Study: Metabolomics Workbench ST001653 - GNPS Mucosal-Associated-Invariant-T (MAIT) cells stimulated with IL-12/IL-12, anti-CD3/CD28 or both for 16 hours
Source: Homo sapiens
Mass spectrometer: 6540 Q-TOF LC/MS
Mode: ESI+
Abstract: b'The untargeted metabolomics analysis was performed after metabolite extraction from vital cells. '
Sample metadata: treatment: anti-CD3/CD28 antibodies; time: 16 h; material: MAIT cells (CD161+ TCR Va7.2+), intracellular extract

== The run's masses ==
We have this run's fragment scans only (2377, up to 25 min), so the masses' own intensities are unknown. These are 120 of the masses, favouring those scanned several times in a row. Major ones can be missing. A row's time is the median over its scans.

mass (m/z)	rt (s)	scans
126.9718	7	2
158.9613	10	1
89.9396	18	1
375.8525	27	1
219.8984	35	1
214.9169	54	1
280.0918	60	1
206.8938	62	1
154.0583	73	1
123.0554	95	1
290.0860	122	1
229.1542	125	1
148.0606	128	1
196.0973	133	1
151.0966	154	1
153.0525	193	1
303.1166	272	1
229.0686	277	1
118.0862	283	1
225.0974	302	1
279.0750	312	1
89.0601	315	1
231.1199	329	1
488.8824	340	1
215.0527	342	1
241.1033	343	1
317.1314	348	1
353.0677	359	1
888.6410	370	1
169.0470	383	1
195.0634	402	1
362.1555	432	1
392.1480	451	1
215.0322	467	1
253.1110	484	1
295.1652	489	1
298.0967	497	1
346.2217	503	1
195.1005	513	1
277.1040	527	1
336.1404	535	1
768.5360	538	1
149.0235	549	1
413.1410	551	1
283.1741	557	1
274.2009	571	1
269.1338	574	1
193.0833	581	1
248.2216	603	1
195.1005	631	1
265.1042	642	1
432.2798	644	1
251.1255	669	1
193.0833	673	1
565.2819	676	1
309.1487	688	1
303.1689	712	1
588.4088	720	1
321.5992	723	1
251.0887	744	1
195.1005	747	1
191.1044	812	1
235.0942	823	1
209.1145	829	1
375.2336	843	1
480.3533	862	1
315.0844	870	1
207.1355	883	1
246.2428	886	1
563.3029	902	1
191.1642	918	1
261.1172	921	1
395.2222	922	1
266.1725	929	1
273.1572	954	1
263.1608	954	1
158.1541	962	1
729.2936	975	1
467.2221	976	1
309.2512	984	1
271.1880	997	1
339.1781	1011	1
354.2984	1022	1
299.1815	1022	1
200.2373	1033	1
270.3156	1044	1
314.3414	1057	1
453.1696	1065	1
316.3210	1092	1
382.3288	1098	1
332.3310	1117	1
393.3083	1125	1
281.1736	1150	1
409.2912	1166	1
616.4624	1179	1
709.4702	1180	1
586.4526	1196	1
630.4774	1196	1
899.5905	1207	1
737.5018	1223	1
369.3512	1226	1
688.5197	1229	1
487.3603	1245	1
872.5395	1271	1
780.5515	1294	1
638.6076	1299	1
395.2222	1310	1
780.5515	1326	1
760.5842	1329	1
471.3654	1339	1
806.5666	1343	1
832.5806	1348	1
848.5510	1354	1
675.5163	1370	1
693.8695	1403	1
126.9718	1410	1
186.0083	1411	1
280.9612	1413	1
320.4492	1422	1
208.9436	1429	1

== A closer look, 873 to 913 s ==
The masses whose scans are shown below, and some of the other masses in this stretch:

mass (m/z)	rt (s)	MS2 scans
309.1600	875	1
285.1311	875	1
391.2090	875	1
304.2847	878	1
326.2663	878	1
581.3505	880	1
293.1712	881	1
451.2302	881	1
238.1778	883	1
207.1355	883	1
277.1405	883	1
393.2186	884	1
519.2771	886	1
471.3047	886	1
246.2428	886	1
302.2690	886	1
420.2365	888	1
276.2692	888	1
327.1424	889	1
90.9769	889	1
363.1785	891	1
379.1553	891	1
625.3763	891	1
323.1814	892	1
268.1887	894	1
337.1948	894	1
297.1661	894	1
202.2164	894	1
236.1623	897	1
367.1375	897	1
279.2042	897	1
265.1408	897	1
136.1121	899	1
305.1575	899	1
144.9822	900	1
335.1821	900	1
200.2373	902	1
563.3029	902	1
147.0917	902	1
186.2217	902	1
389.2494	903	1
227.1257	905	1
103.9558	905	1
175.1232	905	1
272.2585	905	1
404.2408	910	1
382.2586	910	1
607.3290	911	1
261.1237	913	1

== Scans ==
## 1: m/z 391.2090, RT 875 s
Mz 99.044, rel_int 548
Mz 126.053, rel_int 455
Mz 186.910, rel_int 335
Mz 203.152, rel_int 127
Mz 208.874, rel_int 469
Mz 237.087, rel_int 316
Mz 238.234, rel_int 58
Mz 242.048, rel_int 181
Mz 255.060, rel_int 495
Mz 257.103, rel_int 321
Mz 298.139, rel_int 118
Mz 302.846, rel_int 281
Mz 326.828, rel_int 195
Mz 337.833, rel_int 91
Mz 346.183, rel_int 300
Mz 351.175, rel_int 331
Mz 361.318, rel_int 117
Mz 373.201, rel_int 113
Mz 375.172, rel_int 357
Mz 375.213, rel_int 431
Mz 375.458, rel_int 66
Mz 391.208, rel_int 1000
Best ion formula, uncertain: C20H32NaO6+.

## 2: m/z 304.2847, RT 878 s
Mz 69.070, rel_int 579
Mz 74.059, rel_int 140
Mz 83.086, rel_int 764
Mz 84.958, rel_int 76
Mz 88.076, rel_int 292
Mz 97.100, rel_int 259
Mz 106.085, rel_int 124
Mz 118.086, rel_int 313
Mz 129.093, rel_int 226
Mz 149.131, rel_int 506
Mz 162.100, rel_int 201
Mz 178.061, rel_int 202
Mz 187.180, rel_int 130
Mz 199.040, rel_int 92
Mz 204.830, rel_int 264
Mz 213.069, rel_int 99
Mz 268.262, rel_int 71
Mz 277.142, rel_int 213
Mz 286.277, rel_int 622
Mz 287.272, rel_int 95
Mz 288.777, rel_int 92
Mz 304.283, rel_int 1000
Ion formula C17H38NO3+; adduct and structure open. Estimated probability 0.92.

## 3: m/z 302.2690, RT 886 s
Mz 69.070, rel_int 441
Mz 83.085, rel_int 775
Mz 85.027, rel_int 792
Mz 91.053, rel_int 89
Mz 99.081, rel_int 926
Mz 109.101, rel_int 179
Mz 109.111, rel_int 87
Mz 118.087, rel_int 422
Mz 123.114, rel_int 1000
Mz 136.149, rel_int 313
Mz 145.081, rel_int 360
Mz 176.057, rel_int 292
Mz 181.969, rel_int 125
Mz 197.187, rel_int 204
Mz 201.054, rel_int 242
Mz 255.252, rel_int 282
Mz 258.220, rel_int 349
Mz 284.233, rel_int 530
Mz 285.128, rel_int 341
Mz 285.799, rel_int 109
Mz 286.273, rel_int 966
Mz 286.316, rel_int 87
Best ion formula, uncertain: C17H36NO3+.

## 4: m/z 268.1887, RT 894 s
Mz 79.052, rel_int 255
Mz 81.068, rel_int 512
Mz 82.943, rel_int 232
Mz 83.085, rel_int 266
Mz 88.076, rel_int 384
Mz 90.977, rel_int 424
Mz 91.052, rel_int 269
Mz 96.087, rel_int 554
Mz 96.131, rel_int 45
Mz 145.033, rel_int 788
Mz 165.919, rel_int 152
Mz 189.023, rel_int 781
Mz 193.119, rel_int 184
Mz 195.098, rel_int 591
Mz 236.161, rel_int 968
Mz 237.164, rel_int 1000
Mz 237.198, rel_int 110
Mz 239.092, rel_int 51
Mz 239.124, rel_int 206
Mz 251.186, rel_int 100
Low-mass fragments fit 88.076 C4H10NO+, 83.085 C6H11+. Formula: undetermined. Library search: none.

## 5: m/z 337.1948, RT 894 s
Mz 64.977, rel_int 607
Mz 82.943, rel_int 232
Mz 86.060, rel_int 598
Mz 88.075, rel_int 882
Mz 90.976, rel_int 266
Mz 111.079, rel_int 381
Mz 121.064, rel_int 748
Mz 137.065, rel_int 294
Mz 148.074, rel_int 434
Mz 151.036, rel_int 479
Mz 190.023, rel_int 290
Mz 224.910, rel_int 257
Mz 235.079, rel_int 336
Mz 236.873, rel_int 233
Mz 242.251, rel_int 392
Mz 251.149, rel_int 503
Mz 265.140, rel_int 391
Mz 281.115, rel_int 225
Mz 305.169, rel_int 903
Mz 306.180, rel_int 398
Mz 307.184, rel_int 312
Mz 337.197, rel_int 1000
Precursor loses CH2O to 307.184, CH4O to 305.169. Low-mass fragments fit 88.075 C4H10NO+, 86.060 C4H8NO+. Formula: undetermined. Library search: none.

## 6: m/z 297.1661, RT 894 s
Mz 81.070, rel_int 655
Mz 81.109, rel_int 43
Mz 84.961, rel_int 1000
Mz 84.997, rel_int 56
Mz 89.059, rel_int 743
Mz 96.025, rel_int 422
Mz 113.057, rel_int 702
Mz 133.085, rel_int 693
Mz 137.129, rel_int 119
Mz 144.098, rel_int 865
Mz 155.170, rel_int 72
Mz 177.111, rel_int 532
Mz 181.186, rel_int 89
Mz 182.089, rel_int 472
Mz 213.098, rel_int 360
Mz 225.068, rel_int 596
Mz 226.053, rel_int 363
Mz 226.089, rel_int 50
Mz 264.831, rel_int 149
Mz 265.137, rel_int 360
Best ion formula, uncertain: C14H26NaO5+. Much of the strong signal is not assigned to this ion.

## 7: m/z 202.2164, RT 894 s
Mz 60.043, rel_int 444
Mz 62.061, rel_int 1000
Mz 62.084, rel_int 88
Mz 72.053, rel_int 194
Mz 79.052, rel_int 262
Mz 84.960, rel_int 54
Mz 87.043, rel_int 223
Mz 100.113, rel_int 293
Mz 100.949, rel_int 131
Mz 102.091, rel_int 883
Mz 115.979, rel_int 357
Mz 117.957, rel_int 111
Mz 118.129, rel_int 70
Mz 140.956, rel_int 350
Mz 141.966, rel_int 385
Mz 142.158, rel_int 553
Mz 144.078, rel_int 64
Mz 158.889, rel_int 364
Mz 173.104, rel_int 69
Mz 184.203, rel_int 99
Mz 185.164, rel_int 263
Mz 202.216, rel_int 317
Assigned product ions: 142.158 C9H20N+, 102.091 C5H12NO+, 100.113 C6H14N+, 62.061 C2H8NO+, 60.043 C2H6NO+. Ion formula C12H28NO+; adduct and structure open. Estimated probability 0.94.

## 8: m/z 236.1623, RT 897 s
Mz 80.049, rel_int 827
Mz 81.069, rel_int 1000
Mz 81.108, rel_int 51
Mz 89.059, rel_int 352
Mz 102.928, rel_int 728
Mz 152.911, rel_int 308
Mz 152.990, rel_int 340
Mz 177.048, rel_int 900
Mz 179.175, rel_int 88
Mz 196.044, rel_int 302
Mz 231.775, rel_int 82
Low-mass fragments fit 89.059 C4H9O2+, 81.069 C6H9+. Often a marker: 89.059 (polyethylene glycol unit); isomers are possible. Formula: undetermined. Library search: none.

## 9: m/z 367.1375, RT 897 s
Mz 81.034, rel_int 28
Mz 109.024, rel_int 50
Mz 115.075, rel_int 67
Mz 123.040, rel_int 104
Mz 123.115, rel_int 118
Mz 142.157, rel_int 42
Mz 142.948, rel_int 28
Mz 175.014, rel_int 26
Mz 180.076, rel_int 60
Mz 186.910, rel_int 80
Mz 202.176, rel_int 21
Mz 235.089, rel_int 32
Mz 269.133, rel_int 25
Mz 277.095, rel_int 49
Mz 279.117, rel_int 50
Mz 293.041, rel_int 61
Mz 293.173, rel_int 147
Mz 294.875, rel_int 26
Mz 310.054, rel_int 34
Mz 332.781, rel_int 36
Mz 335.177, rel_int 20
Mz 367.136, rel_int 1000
Low-mass fragments fit 81.034 C5H5O+. Formula: undetermined. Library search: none.

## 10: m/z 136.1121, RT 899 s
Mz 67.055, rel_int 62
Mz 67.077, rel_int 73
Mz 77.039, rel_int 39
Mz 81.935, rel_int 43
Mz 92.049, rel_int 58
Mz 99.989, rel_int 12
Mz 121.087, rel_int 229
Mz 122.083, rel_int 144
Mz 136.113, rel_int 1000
Precursor loses C3H9N to 77.039. Assigned ions: 92.049 C6H6N+, 77.039 C6H5+, 67.055 C5H7+. Ion formula C9H14N+; adduct and structure open.

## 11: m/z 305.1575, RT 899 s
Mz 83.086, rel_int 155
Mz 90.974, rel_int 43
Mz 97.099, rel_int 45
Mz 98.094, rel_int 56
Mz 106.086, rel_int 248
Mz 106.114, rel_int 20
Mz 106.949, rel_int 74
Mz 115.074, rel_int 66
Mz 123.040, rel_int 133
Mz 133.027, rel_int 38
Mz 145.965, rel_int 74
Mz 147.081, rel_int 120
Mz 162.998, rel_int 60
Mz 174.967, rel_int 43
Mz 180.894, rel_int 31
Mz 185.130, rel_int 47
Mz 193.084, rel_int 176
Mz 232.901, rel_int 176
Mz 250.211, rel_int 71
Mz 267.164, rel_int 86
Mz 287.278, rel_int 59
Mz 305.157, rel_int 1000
Low-mass fragments fit 106.086 C4H12NO2+, 83.086 C6H11+. Formula: undetermined. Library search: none.

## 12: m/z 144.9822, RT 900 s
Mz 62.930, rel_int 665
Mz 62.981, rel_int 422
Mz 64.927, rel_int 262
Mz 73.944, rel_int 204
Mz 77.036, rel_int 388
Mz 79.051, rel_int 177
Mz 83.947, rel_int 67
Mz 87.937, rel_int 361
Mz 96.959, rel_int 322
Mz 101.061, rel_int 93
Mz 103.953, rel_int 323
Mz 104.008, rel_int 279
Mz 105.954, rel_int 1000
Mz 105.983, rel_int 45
Reads as inorganic or metal-containing ion. Estimated probability 0.65.

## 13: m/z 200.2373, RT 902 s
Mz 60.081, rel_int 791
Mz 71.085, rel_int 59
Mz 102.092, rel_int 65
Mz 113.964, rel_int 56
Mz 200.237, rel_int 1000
Likely formula C13H30N ([M]+, ion C13H30N+). Estimated probability 0.97.
Chance of each structure for C13H30N [M]+: decyltrimethylammonium ion, CCCCCCCCCC[N+](C)(C)C, p=0.46 | something else, p=0.54

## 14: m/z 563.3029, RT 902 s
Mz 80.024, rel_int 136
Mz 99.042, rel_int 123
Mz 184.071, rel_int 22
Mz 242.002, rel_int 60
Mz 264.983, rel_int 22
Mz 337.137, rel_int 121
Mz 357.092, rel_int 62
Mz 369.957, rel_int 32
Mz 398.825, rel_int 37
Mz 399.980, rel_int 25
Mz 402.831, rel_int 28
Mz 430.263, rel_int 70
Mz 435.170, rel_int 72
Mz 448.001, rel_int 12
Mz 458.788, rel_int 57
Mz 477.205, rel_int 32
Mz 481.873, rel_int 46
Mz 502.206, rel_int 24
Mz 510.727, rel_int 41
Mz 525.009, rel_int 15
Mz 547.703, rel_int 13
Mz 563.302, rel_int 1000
Best ion formula, uncertain: C25H48NaO12+. This ion alone may not settle the call.

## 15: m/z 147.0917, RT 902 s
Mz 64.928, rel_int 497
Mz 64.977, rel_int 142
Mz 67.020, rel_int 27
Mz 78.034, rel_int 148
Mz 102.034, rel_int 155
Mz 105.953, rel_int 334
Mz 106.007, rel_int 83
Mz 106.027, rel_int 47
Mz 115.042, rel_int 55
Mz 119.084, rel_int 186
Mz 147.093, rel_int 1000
Precursor loses C2H7N to 102.034. Assigned product ions: 102.034 C7H4N+, 78.034 C5H4N+. Best ion formula, uncertain: C9H11N2+.

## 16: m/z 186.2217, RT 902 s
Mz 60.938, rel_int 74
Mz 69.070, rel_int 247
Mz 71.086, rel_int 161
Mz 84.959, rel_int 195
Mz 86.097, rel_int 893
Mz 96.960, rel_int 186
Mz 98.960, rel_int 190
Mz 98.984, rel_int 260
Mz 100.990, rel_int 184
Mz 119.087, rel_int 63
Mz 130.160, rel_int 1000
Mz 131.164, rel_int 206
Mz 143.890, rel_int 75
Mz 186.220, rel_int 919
Precursor loses C4H8 to 130.160. Best ion formula, uncertain: C12H28N+.

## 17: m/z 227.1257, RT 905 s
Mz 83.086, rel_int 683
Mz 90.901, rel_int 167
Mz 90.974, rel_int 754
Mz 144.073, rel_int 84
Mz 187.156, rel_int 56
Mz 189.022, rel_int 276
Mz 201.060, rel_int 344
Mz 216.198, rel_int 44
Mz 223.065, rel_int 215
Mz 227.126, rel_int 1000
Best ion formula, uncertain: C10H20NaO4+. This ion alone may not settle the call.

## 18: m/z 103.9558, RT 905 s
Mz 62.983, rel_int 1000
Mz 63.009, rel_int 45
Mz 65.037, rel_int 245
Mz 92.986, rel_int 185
Reads as inorganic or metal-containing ion. Estimated probability 0.80.

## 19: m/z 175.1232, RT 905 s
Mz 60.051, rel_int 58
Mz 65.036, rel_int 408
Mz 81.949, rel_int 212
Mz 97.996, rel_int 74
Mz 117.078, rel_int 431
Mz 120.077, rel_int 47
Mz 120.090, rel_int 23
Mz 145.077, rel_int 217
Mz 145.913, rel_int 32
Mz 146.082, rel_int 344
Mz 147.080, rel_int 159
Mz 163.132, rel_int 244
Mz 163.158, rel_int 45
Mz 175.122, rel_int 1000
Ion formula C11H15N2+; adduct and structure open. A better scan would help confirm this. Much of the strong signal is not assigned to this ion.

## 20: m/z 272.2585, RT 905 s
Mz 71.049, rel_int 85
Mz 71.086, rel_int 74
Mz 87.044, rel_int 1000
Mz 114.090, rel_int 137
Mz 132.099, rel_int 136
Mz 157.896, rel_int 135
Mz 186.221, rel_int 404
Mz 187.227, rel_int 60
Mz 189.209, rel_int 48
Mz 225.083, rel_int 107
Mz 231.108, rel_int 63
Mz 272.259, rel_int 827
Fragments: 186.221 C12H28N+, 114.090 C6H12NO+, 87.044 C4H7O2+. Likely 3-carboxypropyl-decyl-dimethylazanium, CCCCCCCCCC[N+](C)(C)CCCC(=O)O or a close isomer (C16H34NO2, [M]+). Estimated probability 0.74.

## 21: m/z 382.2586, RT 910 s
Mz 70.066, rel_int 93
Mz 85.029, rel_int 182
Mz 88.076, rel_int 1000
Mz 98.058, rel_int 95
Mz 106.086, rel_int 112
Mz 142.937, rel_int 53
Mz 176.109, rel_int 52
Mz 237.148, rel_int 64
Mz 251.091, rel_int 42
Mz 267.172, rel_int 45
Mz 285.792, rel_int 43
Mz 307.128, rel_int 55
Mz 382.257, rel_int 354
Assigned ions: 106.086 C4H12NO2+, 88.076 C4H10NO+, 85.029 C4H5O2+, 70.066 C4H8N+. Ion formula C21H36NO5+; adduct and structure open. Estimated probability 0.90.

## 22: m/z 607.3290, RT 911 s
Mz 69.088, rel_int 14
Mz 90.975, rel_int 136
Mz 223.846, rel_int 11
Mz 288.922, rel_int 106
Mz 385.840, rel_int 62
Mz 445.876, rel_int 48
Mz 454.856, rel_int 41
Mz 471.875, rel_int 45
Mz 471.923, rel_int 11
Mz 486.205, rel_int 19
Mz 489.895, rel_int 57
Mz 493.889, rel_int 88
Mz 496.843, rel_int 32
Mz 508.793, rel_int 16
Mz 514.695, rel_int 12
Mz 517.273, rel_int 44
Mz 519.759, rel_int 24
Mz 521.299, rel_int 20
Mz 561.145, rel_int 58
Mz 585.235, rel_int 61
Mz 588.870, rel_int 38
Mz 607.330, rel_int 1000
Best ion formula, uncertain: C27H52NaO13+. This ion alone may not settle the call.

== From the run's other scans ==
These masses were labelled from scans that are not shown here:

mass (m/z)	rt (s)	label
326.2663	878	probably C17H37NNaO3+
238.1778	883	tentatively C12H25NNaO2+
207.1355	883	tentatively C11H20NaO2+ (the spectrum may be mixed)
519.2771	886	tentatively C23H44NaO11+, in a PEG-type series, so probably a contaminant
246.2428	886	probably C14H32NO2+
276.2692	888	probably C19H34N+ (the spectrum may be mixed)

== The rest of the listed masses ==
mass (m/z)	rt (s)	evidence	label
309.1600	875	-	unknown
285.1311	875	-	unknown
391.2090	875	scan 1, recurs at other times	tentatively C20H32NaO6+ (perhaps background, or a peak's tail)
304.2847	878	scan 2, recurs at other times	C17H38NO3+ (perhaps background, or a peak's tail)
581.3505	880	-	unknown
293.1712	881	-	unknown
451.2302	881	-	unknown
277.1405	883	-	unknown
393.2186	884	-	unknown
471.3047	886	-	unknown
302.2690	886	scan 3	tentatively C17H36NO3+
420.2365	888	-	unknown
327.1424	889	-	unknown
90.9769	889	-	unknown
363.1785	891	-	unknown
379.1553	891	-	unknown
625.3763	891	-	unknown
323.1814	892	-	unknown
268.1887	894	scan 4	unknown
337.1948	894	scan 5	unknown
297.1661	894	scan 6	tentatively C14H26NaO5+ (the spectrum may be mixed)
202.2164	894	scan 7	C12H28NO+
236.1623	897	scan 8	unknown
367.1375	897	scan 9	unknown
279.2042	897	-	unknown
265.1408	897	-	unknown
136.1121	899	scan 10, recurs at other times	probably C9H14N+ (perhaps background, or a peak's tail)
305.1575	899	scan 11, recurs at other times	unknown (perhaps background, or a peak's tail)
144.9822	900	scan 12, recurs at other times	probably an inorganic or metal-containing ion (perhaps background, or a peak's tail)
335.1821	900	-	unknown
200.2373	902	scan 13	probably C13H30N [M]+
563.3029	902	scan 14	tentatively C25H48NaO12+, in a PEG-type series, so probably a contaminant
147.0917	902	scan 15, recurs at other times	tentatively C9H11N2+ (perhaps background, or a peak's tail)
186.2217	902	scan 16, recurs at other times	tentatively C12H28N+ (perhaps background, or a peak's tail)
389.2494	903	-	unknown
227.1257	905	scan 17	tentatively C10H20NaO4+
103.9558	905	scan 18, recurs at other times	probably an inorganic or metal-containing ion (perhaps background, or a peak's tail)
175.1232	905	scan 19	probably C11H15N2+ (the spectrum may be mixed)
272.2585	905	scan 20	likely 3-carboxypropyl-decyl-dimethylazanium or an isomer, C16H34NO2 [M]+, usually a lab contaminant
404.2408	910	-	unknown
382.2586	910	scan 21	C21H36NO5+
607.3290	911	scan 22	tentatively C27H52NaO13+, in a PEG-type series, so probably a contaminant
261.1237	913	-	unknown